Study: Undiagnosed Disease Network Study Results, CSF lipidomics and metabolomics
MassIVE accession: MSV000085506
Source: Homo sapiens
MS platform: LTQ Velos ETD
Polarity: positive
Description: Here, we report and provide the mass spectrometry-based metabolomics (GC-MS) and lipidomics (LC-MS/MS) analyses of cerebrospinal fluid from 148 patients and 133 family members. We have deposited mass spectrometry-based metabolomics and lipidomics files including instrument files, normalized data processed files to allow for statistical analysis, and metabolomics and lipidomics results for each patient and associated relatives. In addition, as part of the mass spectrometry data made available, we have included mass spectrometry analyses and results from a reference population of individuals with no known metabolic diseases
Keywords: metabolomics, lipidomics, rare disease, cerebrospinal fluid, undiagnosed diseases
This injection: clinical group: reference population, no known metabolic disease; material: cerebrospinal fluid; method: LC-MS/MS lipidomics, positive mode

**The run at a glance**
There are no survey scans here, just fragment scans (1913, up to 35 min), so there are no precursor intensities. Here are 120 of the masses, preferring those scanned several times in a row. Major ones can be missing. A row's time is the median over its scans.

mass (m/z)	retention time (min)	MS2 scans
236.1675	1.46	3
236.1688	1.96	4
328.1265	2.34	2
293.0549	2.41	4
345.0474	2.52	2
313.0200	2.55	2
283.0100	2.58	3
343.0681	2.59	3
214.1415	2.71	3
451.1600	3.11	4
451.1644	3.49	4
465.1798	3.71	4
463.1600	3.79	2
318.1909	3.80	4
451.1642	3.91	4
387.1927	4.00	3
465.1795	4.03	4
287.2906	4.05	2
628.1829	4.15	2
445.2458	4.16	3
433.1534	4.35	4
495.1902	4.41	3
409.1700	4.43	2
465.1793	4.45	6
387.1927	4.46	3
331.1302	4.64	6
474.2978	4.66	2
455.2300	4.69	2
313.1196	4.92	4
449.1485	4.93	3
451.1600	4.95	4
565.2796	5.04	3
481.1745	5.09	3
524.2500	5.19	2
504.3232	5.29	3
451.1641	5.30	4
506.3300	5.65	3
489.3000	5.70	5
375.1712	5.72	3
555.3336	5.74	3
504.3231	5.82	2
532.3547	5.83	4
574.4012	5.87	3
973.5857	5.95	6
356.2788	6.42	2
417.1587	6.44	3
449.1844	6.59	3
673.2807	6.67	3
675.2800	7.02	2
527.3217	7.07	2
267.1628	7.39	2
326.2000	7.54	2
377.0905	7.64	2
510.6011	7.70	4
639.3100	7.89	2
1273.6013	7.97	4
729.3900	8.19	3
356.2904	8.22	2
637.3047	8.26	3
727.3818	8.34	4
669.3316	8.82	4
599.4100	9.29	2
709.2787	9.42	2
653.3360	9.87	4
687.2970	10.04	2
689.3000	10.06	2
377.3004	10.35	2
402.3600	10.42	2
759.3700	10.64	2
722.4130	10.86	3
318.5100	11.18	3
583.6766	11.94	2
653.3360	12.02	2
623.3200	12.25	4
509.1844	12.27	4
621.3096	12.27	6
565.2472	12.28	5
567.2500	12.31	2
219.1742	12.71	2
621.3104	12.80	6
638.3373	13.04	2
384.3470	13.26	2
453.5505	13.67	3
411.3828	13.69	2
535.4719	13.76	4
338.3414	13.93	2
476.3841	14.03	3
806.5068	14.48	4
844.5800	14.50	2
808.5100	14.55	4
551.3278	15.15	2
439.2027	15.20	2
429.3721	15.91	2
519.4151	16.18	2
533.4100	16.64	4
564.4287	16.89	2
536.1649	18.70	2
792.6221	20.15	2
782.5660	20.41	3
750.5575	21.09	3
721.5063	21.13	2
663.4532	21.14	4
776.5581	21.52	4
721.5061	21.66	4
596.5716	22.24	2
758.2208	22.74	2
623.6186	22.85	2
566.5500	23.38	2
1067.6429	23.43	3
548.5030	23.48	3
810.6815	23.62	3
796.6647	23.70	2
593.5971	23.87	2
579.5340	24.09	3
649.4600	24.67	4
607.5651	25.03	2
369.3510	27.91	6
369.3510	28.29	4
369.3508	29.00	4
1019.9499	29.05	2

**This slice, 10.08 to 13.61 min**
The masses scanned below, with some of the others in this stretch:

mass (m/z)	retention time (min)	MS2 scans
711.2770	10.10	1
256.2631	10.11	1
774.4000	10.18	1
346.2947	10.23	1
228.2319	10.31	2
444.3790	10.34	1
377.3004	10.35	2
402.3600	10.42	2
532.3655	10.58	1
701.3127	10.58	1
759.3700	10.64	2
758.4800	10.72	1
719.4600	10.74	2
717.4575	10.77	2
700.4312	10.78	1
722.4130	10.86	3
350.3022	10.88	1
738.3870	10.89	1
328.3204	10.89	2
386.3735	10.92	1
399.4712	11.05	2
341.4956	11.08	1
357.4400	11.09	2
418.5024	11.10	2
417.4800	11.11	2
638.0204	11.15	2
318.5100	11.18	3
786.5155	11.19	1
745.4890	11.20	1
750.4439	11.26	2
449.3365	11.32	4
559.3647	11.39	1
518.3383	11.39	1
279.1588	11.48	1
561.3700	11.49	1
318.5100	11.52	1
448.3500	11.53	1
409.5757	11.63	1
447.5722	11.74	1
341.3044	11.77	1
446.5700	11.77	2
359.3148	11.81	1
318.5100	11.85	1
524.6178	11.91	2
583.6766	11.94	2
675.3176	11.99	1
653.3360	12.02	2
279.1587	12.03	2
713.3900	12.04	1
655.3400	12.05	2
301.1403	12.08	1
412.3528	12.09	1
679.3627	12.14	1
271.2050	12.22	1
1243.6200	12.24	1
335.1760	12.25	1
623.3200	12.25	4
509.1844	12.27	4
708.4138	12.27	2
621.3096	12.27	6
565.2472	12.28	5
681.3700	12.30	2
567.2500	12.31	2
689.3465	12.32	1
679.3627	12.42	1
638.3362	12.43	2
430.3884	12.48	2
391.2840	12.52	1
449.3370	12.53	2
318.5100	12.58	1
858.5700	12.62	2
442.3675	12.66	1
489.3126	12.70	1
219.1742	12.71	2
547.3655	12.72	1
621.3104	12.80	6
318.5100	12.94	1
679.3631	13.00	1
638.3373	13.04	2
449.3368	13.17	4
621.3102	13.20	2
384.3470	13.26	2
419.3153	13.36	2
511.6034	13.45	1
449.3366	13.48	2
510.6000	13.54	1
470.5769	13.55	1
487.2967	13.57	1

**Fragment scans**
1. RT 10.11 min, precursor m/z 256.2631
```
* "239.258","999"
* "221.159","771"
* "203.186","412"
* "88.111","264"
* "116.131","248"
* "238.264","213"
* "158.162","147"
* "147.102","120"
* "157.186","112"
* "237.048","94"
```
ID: Tentative composition C16H34NO+. This scan alone may not settle the call.

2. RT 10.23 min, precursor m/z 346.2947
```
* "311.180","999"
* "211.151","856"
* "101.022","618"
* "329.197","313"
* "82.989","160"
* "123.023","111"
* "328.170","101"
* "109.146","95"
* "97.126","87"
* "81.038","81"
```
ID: Tentative composition C19H40NO4+. This scan alone may not settle the call. Much of the strong signal is not assigned to this ion.

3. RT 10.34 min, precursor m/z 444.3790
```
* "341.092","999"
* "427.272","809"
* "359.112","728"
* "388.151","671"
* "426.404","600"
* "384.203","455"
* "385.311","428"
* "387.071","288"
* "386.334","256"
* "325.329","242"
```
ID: Reads as siloxane background ion. This scan alone may not settle the call. (p = 0.93)

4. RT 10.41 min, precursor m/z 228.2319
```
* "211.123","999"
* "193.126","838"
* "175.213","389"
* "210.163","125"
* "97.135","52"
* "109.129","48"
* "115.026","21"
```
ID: Tentative composition C14H30NO+. This scan alone may not settle the call. Much of the strong signal is not assigned to this ion.

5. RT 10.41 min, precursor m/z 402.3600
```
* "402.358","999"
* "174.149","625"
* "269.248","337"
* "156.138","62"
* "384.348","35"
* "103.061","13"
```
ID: Low-mass fragments fit 174.149 C9H20NO2+, 156.138 C9H18NO+. No formula scored well. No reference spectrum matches.

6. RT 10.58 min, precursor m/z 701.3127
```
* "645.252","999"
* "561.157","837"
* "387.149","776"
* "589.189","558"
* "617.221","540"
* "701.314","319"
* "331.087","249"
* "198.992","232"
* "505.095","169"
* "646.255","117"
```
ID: Mass differences fit C4H8 to 645.252. Tentative formulas, best first: C35H50NaO13+, score 0.26. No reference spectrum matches.

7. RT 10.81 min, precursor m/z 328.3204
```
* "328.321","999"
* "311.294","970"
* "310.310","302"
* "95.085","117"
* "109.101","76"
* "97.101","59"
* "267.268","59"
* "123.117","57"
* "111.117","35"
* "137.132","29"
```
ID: [M+H]+ of C20H41NO2; probably NAE 18:0, CCCCCCCCCCCCCCCCCC(=O)NCCO or a near isomer. (p = 0.70). Class: Organonitrogen compounds.
Fragment ions: 328.321 C20H42NO2+ (precursor) | 311.294 C20H39O2+ (NH3 lost) | 310.310 C20H40NO+ (H2O lost) | 267.268 C18H35O+ (C2H7NO lost) | 123.117 C9H15+ | 109.101 C8H13+ | 97.101 C7H13+ | 95.085 C7H11+

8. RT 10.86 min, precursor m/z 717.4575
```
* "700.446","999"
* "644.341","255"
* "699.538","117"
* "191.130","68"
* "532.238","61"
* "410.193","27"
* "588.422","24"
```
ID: Tentative composition C42H61N4O6+. This scan alone may not settle the call. Much of the strong signal is not assigned to this ion.

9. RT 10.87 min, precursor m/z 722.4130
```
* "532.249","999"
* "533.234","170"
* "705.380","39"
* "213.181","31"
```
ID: Tentative composition C42H57N3NaO6+. This scan alone may not settle the call.

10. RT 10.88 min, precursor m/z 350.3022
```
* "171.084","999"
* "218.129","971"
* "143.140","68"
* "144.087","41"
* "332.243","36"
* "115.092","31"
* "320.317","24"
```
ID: Appears at about the same time as scan 7, and together they fit one molecule, C20H41NO2, as [M+H]+ there and [M+Na]+ here. The ion is then C20H41NNaO2+.

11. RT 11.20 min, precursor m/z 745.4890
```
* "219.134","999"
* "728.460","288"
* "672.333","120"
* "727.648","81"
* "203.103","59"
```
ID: Tentatively CC(C)(C)c1cc(O)ccc1Cn1c(=O)n(Cc2cc(C(C)(C)C)c(O)c(C(C)(C)C)c2)c(=O)n(Cc2cc(C(C)(C)C)c(O)c(C(C)(C)C)c2)c1=O or a related isomer (C44H61N3O6, [M+NH4]+). This ion alone may not settle the call. (p = 0.50).
Fragment ions: 219.134 C9H19N2O4+ | 203.103 C8H15N2O4+

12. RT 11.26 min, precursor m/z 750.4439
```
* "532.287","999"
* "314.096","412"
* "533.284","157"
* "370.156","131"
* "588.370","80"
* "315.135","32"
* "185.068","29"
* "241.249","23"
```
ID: Comes out with scan 11, and together they fit one molecule, C44H61N3O6, as [M+NH4]+ there and [M+Na]+ here. The ion is then C44H61N3NaO6+.

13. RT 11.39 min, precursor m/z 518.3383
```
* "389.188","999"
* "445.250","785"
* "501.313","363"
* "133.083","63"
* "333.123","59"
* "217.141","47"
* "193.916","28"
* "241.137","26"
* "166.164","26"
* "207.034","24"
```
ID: Tentative composition C30H49NO4P+. This ion alone may not settle the call. (p = 0.66).
Fragment ions: 501.313 C30H46O4P+ (NH3 lost) | 445.250 C26H38O4P+ (C4H11N lost) | 389.188 C22H30O4P+ (C8H19N lost)

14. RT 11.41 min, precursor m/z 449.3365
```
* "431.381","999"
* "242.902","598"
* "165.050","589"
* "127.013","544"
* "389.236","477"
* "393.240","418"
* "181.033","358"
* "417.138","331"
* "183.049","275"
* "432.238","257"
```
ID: Tentative composition C26H45N2O4+. This scan alone may not settle the call. Much of the strong signal is not assigned to this ion.

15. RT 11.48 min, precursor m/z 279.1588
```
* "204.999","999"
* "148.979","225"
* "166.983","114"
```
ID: Tentative composition C16H23O4+. Much of the strong signal is not assigned to this ion.

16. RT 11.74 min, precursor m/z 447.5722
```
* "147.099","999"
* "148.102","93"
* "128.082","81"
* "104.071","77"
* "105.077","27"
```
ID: Low-mass fragments fit 128.082 C5H10N3O+, 104.071 C4H10NO2+. No formula scored well. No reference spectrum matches.

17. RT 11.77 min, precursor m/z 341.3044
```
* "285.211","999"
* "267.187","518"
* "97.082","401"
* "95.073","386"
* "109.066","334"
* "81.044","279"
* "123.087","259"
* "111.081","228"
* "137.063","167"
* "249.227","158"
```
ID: Tentative composition C21H41O3+. This scan alone may not settle the call. Much of the strong signal is not assigned to this ion.

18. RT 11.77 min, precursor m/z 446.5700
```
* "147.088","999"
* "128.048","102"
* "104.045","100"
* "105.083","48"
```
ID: Reads as siloxane background ion. This scan alone may not settle the call. (p = 0.93)

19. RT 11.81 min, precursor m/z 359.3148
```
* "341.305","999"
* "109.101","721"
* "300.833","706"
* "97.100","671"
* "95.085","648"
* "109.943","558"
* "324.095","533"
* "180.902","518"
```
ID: Probably MG 18:0, C21H42O4, as [M+H]+.

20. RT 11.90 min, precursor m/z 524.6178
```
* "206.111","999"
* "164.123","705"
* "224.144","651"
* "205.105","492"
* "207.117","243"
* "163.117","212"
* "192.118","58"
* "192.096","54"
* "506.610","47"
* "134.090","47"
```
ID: Reads as inorganic or metal-containing ion. This scan alone may not settle the call. (p = 0.77)

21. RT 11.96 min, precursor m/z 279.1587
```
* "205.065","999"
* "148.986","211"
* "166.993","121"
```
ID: Tentative composition C16H23O4+. Much of the strong signal is not assigned to this ion.

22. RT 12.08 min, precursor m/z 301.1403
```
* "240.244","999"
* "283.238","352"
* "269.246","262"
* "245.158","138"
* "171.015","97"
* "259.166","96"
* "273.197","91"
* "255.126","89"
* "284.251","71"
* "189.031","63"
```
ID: The ion is C16H22NaO4+. This scan alone may not settle the call.

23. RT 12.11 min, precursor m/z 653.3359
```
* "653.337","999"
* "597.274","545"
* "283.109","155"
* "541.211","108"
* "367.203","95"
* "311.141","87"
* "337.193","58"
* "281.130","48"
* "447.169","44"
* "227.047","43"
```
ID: Mass differences fit C4H8 to 597.274. Tentative formulas, best first: C34H55O8P2+, score 0.78. The first would be C34H54O8P2 as [M+H]+. If C34H55O8P2+: fragment formulas: 597.274 C30H47O8P2+, 541.211 C26H39O8P2+, 447.169 C20H33O7P2+, 367.203 C20H32O4P+, 337.193 C19H30O3P+, 311.141 C16H24O4P+, 283.109 C14H20O4P+, 281.130 C15H22O3P+, 227.047 C10H12O4P+. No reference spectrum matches.

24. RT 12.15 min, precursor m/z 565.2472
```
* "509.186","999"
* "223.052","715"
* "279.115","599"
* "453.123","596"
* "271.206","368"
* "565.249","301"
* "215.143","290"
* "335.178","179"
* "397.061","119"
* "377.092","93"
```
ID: Tentative composition C29H43O7P2+. (p = 0.58).
Fragment ions: 565.249 C29H43O7P2+ (precursor) | 509.186 C25H35O7P2+ (C4H8 lost) | 453.123 C21H27O7P2+ (C8H16 lost) | 397.061 C17H19O7P2+ (C12H24 lost) | 377.092 C15H23O7P2+ (C14H20 lost) | 335.178 C19H28O3P+ | 279.115 C15H20O3P+ | 271.206 C19H27O+ | 223.052 C11H12O3P+ | 215.143 C15H19O+

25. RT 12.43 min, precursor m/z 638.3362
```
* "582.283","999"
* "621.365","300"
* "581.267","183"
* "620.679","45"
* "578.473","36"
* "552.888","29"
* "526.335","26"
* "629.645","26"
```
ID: The ion is C33H54NO7P2+. This ion alone may not settle the call.

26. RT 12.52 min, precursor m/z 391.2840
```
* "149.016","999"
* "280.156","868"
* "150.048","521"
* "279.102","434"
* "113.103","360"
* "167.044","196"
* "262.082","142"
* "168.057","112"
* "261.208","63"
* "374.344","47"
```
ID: Tentative composition C24H39O4+. This scan alone may not settle the call. Much of the strong signal is not assigned to this ion.

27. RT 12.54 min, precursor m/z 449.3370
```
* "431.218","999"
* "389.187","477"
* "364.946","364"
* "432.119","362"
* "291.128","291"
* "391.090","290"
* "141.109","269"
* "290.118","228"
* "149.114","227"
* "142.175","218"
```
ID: The ion is C26H45N2O4+. This scan alone may not settle the call. Much of the strong signal is not assigned to this ion.

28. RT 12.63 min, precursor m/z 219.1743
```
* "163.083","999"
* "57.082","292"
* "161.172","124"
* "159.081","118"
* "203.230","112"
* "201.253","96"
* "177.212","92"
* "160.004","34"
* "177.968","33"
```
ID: Tentative composition C15H23O+. This scan alone may not settle the call. Much of the strong signal is not assigned to this ion.

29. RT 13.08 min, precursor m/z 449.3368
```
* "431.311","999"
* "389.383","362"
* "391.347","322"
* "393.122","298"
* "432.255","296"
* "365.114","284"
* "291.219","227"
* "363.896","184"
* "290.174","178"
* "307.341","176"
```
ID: Tentative composition C26H45N2O4+. This scan alone may not settle the call.

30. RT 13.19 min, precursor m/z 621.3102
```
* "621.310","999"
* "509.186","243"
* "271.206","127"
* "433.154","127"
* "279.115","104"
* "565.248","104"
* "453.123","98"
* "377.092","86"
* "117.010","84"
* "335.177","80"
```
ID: [M+H]+ of C33H50O7P2; best candidate, uncertain: CC(C)(C)c1ccc(OP2OCC3(CO2)COP(=O)(Oc2ccc(C(C)(C)C)cc2C(C)(C)C)OC3)c(C(C)(C)C)c1. (p = 0.55).
Fragment ions: 621.310 C33H51O7P2+ (precursor) | 565.248 C29H43O7P2+ (C4H8 lost) | 509.186 C25H35O7P2+ (C8H16 lost) | 453.123 C21H27O7P2+ (C12H24 lost) | 433.154 C19H31O7P2+ (C14H20 lost) | 377.092 C15H23O7P2+ | 335.177 C19H28O3P+ | 279.115 C15H20O3P+ | 271.206 C19H27O+
Chance of each structure for C33H50O7P2 [M+H]+: CC(C)(C)c1ccc(OP2OCC3(CO2)COP(=O)(Oc2ccc(C(C)(C)C)cc2C(C)(C)C)OC3)c(C(C)(C)C)c1, p=0.55 | not listed, p=0.45

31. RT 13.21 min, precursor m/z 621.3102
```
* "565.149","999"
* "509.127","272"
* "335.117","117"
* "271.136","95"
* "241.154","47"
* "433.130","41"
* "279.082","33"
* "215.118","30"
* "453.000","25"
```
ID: The ion is C33H51O7P2+. This scan alone may not settle the call. Much of the strong signal is not assigned to this ion.

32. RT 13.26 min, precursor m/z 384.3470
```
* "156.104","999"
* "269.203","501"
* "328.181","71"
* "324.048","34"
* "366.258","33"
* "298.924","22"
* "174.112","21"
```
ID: The ion is C23H46NO3+. This scan alone may not settle the call.

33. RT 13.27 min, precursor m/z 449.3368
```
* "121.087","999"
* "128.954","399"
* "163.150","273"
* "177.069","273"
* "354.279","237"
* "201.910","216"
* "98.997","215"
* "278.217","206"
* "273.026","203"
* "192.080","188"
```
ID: Tentative composition C26H45N2O4+. This scan alone may not settle the call. (p = 0.81).
Fragment ions: 354.279 C24H36NO+ | 192.080 C14H10N+ | 177.069 C14H9+ | 121.087 C5H13O3+

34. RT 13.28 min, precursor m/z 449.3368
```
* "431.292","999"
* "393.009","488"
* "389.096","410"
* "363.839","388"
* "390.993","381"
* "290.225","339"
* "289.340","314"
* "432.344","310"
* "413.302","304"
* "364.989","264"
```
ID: Tentative composition C26H45N2O4+. This scan alone may not settle the call. Much of the strong signal is not assigned to this ion.

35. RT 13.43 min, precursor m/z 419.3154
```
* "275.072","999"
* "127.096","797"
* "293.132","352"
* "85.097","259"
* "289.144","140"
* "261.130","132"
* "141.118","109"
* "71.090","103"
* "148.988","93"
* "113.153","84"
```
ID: The ion is C26H43O4+. This scan alone may not settle the call. Much of the strong signal is not assigned to this ion.

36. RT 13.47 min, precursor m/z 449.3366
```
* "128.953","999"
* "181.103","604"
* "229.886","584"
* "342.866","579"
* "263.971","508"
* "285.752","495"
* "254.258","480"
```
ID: Tentative composition C26H45N2O4+. This scan alone may not settle the call.

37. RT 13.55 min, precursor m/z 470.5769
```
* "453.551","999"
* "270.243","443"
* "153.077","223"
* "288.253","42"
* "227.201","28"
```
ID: Mass differences fit NH3 to 453.551. Low-mass fragments fit 153.077 C6H9N4O+. No formula scored well. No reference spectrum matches.

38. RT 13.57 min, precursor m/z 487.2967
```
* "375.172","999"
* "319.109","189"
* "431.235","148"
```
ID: [M+H]+ of C29H43O4P; best candidate, uncertain: CC(C)(C)c1cc2c(c(C(C)(C)C)c1)OP(=O)(O)Oc1c(cc(C(C)(C)C)cc1C(C)(C)C)C2. (p = 0.54). Class: Organic phosphoric acids and derivatives.
Fragment ions: 431.235 C25H36O4P+ (C4H8 lost) | 375.172 C21H28O4P+ (C8H16 lost) | 319.109 C17H20O4P+ (C12H24 lost)
Chance of each structure for C29H43O4P [M+H]+: CC(C)(C)c1cc2c(c(C(C)(C)C)c1)OP(=O)(O)Oc1c(cc(C(C)(C)C)cc1C(C)(C)C)C2, p=0.54 | CC(C)(C)c1ccc2c(C(C)(C)C)c1Cc1c(C(C)(C)C)ccc(c1C(C)(C)C)OP(=O)(O)O2, p=0.04 | COP1(=O)Oc2c(cc(C(C)(C)C)cc2C(C)(C)C)-c2cc(C(C)(C)C)cc(C(C)(C)C)c2O1, p=0.04 | CC(C)(C)c1cc2c(c(C(C)(C)C)c1)Cc1c(cc(C(C)(C)C)cc1C(C)(C)C)OP(=O)(O)O2, p=0.04 | not listed, p=0.34

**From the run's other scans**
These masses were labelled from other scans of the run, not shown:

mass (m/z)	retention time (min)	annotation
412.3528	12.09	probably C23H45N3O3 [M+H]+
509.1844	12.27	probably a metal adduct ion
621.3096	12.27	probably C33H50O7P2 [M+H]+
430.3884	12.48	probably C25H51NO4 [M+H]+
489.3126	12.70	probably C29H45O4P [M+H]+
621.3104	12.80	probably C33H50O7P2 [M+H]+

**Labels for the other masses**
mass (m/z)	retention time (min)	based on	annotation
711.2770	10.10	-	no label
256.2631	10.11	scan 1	tentatively C16H34NO+
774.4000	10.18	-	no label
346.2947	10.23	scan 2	tentatively C19H40NO4+ (the spectrum may be mixed)
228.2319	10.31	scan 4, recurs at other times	tentatively C14H30NO+ (the spectrum may be mixed) (perhaps background, or a peak's tail)
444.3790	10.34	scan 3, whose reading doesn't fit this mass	no label
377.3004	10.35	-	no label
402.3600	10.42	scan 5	no label
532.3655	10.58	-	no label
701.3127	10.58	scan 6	no label
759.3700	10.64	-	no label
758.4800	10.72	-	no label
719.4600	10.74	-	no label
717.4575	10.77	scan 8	tentatively C42H61N4O6+ (the spectrum may be mixed)
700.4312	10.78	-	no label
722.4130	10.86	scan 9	tentatively C42H57N3NaO6+
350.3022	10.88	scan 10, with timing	probably [M+Na]+ of the molecule that gives 328.3204 (likely NAE 18:0 or an isomer)
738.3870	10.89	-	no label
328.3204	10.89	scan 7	likely NAE 18:0 or an isomer, C20H41NO2 [M+H]+
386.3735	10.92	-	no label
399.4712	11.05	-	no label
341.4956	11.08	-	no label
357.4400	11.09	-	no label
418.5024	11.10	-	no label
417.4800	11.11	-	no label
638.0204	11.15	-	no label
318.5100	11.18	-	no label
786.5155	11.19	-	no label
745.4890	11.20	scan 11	tentatively CC(C)(C)c1cc(O)ccc1Cn1c(=O)n(Cc2cc(C(C)(C)C)c(O)c(C(C)(C)C)c2)c(=O)n(Cc2cc(C(C)(C)C)c(O)c(C(C)(C)C)c2)c1=O or an isomer, C44H61N3O6 [M+NH4]+, usually a lab contaminant
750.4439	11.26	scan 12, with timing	probably [M+Na]+ of the molecule that gives 745.4890 (C44H61N3O6), usually a lab contaminant
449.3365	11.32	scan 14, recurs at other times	tentatively C26H45N2O4+ (the spectrum may be mixed) (perhaps background, or a peak's tail)
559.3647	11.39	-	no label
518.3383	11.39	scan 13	tentatively C30H49NO4P+
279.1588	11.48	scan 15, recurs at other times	tentatively C16H23O4+ (the spectrum may be mixed) (perhaps background, or a peak's tail)
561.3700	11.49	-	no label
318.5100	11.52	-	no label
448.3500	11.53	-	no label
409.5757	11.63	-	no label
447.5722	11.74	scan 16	no label
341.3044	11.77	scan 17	tentatively C21H41O3+ (the spectrum may be mixed)
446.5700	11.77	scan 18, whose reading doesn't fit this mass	no label
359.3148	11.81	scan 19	likely MG 18:0, C21H42O4 [M+H]+
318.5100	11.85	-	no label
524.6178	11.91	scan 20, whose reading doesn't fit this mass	no label
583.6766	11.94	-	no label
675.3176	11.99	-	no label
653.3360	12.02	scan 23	no label
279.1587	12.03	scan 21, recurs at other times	tentatively C16H23O4+ (the spectrum may be mixed) (perhaps background, or a peak's tail)
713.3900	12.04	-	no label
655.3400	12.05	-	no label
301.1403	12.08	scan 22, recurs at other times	probably C16H22NaO4+ (perhaps background, or a peak's tail)
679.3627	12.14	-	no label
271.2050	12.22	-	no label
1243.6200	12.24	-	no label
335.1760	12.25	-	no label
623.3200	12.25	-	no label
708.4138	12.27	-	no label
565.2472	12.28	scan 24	tentatively C29H43O7P2+
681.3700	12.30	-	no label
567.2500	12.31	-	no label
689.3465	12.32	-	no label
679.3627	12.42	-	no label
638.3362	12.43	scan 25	probably C33H54NO7P2+
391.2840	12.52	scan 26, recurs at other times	tentatively C24H39O4+ (the spectrum may be mixed) (perhaps background, or a peak's tail)
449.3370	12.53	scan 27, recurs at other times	probably C26H45N2O4+ (the spectrum may be mixed) (perhaps background, or a peak's tail)
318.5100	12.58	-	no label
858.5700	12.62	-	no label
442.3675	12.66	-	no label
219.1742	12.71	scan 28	tentatively C15H23O+ (the spectrum may be mixed)
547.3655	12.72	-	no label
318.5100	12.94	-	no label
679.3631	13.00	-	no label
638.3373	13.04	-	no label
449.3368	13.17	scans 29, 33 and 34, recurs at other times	tentatively C26H45N2O4+ (perhaps background, or a peak's tail)
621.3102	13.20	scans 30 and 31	tentatively CC(C)(C)c1ccc(OP2OCC3(CO2)COP(=O)(Oc2ccc(C(C)(C)C)cc2C(C)(C)C)OC3)c(C(C)(C)C)c1, C33H50O7P2 [M+H]+, usually a lab contaminant
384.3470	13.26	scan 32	probably C23H46NO3+
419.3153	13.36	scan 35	probably C26H43O4+ (the spectrum may be mixed)
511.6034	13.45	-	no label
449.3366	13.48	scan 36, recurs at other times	tentatively C26H45N2O4+ (perhaps background, or a peak's tail)
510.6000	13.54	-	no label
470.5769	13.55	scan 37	no label
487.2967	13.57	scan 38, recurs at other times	tentatively CC(C)(C)c1cc2c(c(C(C)(C)C)c1)OP(=O)(O)Oc1c(cc(C(C)(C)C)cc1C(C)(C)C)C2, C29H43O4P [M+H]+, usually a lab contaminant (perhaps background, or a peak's tail)

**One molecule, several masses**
- At 10.89 min, 2 masses probably come from one molecule, likely NAE 18:0 or an isomer (C20H41NO2): 328.3204 [M+H]+ and 350.3022 [M+Na]+.
- At 11.20 min, 2 masses probably come from one molecule, tentatively CC(C)(C)c1cc(O)ccc1Cn1c(=O)n(Cc2cc(C(C)(C)C)c(O)c(C(C)(C)C)c2)c(=O)n(Cc2cc(C(C)(C)C)c(O)c(C(C)(C)C)c2)c1=O or an isomer (C44H61N3O6), usually a lab contaminant: 745.4890 [M+NH4]+ and 750.4439 [M+Na]+.